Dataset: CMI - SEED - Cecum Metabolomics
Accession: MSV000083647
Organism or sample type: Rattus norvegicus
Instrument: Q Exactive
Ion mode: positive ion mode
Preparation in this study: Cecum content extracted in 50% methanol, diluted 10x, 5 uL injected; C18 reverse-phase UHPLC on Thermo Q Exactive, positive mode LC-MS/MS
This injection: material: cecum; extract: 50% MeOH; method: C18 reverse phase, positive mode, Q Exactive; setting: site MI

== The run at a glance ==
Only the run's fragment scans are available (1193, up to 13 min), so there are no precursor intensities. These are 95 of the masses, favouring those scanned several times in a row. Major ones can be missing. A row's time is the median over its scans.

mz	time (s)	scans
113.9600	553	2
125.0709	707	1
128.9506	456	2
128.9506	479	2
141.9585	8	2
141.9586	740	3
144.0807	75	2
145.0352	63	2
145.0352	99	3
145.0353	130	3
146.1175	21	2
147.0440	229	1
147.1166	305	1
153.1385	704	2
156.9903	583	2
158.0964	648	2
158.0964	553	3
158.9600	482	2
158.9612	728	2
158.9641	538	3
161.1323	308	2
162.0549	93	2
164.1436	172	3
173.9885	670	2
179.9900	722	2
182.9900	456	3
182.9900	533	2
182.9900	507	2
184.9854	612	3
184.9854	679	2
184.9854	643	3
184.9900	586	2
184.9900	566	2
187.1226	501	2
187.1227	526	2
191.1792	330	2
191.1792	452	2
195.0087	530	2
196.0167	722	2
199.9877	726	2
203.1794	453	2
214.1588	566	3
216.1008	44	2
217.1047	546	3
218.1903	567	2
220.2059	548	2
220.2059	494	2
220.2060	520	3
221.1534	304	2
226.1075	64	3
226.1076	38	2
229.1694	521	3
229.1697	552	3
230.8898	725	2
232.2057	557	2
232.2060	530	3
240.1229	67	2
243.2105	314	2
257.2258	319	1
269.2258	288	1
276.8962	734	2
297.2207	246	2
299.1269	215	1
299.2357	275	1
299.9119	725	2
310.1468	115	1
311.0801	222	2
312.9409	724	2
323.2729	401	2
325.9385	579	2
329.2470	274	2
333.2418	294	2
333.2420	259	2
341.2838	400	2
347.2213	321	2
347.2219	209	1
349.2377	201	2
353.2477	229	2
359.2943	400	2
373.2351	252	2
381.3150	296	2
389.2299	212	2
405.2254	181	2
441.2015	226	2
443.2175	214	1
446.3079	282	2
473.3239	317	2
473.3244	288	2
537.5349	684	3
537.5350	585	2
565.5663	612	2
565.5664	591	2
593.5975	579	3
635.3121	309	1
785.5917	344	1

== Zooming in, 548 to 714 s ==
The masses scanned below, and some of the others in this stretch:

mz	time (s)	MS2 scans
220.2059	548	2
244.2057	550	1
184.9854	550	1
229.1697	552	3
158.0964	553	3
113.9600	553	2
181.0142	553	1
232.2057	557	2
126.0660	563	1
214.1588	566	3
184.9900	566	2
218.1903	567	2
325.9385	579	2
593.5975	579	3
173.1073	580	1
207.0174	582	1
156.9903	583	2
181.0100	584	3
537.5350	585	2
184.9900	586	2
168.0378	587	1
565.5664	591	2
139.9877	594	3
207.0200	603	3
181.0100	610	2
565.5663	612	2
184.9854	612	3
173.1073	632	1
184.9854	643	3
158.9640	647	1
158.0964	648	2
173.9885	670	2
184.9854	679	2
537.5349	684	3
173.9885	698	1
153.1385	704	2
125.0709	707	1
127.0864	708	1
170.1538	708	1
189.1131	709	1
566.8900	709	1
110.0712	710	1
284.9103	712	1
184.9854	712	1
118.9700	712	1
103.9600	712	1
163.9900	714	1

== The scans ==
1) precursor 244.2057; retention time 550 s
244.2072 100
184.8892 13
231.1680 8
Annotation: The ion is C17H26N+. A better scan would help confirm this.

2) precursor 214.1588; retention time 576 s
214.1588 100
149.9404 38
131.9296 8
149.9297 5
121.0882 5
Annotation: Likely inorganic or metal-containing ion. A better scan would help confirm this. Estimated probability 0.78.

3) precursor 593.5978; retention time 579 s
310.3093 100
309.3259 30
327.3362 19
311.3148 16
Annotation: Likely CCCCCCCCCCCCCCCCCC(=O)NCCNC(=O)CCCCCCCCCCCCCCCCC or a close isomer (C38H76N2O2, [M+H]+). Estimated probability 0.75. Likely class: Fatty Acyls.
Assigned peaks:
m/z 309.3259 C20H41N2+
m/z 310.3093 C20H40NO+
m/z 327.3362 C20H43N2O+

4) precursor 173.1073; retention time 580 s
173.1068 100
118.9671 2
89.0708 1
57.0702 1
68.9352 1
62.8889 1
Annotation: The ion is C11H13N2+. A better scan would help confirm this.

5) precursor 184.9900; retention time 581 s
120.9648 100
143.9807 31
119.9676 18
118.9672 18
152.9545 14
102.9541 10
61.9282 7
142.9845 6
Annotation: Likely inorganic or metal-containing ion. Estimated probability 0.80.

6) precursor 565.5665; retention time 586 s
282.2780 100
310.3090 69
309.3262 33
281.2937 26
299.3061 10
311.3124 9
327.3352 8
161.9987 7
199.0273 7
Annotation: Likely N-[2-(hexadecanoylamino)ethyl]octadecanamide, CCCCCCCCCCCCCCCCCC(=O)NCCNC(=O)CCCCCCCCCCCCCCC or a close isomer (C36H72N2O2, [M+H]+). Estimated probability 0.73.
Assigned peaks:
m/z 282.2780 C18H36NO+
m/z 299.3061 C18H39N2O+
m/z 309.3262 C20H41N2+

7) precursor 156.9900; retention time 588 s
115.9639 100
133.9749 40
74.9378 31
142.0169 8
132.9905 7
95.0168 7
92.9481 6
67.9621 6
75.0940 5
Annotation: Likely inorganic or metal-containing ion. Estimated probability 0.80.

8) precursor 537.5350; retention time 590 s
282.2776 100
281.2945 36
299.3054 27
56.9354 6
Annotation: The ion is C34H69N2O2+.

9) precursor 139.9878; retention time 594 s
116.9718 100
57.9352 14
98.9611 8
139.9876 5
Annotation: Likely inorganic or metal-containing ion. Estimated probability 0.80.

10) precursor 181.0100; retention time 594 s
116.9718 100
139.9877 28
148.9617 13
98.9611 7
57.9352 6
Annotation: Likely inorganic or metal-containing ion. Estimated probability 0.80.

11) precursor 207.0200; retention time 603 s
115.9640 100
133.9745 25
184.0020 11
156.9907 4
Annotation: Likely inorganic or metal-containing ion. A better scan would help confirm this. Estimated probability 0.78.

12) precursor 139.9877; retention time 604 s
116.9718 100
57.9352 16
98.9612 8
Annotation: Likely inorganic or metal-containing ion. Estimated probability 0.80.

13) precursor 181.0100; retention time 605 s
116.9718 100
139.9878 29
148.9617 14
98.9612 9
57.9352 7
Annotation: Likely inorganic or metal-containing ion. Estimated probability 0.80.

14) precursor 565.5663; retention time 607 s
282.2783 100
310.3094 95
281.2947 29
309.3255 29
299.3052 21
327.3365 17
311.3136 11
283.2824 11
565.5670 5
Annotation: Likely N-[2-(hexadecanoylamino)ethyl]octadecanamide, CCCCCCCCCCCCCCCCCC(=O)NCCNC(=O)CCCCCCCCCCCCCCC or a close isomer (C36H72N2O2, [M+H]+). Estimated probability 0.73.
Assigned peaks:
m/z 281.2947 C18H37N2+
m/z 282.2783 C18H36NO+
m/z 299.3052 C18H39N2O+
m/z 309.3255 C20H41N2+
m/z 310.3094 C20H40NO+
m/z 327.3365 C20H43N2O+
m/z 565.5670 precursor

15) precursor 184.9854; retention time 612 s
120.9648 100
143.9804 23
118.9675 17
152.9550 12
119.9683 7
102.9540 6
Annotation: Likely inorganic or metal-containing ion. Estimated probability 0.80.

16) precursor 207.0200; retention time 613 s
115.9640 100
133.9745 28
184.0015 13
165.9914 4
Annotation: Likely inorganic or metal-containing ion. A better scan would help confirm this. Estimated probability 0.78.

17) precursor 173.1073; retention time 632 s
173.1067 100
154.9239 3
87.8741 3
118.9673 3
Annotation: Ion formula probably C11H13N2+. A better scan would help confirm this.

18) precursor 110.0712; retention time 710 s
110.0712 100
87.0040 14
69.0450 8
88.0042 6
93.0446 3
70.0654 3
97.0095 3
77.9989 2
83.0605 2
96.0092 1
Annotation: The ion is C5H8N3+. A better scan would help confirm this.

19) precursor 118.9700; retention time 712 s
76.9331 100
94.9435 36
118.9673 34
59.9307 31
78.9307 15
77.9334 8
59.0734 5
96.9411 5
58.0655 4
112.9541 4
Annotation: Likely inorganic or metal-containing ion. Estimated probability 0.80.

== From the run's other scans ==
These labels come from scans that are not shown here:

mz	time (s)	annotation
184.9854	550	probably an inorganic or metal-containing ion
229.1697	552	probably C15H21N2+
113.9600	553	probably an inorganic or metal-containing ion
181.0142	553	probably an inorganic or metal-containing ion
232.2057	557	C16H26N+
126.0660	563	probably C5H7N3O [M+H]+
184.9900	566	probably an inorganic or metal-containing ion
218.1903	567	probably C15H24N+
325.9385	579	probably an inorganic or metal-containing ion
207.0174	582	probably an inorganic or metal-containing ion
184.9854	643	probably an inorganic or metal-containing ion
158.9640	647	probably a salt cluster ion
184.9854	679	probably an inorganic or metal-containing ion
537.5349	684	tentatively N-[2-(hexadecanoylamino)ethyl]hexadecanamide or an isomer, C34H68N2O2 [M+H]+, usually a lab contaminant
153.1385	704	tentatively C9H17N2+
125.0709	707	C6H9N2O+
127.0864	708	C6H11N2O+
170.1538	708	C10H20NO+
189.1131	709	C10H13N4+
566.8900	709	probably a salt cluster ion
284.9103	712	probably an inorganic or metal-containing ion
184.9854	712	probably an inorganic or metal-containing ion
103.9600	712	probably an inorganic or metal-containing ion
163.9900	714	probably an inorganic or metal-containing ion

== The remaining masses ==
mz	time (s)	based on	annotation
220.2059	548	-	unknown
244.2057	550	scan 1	probably C17H26N+
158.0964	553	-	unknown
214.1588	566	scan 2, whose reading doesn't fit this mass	unknown
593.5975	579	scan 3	likely CCCCCCCCCCCCCCCCCC(=O)NCCNC(=O)CCCCCCCCCCCCCCCCC or an isomer, C38H76N2O2 [M+H]+, usually a lab contaminant
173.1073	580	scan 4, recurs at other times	probably C11H13N2+ (perhaps background, or a peak's tail)
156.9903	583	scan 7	probably an inorganic or metal-containing ion
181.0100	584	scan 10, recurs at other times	probably an inorganic or metal-containing ion (perhaps background, or a peak's tail)
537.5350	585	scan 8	probably C34H69N2O2+
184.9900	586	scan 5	probably an inorganic or metal-containing ion
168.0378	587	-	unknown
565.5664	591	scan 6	likely N-[2-(hexadecanoylamino)ethyl]octadecanamide or an isomer, C36H72N2O2 [M+H]+, usually a lab contaminant
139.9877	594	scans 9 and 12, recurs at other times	probably an inorganic or metal-containing ion (perhaps background, or a peak's tail)
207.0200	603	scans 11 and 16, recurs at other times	probably an inorganic or metal-containing ion (perhaps background, or a peak's tail)
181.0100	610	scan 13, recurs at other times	probably an inorganic or metal-containing ion (perhaps background, or a peak's tail)
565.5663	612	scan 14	likely N-[2-(hexadecanoylamino)ethyl]octadecanamide or an isomer, C36H72N2O2 [M+H]+, usually a lab contaminant
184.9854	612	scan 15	probably an inorganic or metal-containing ion
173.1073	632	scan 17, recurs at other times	tentatively C11H13N2+ (perhaps background, or a peak's tail)
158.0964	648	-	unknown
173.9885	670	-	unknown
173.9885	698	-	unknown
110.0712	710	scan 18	probably C5H8N3+
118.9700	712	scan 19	probably an inorganic or metal-containing ion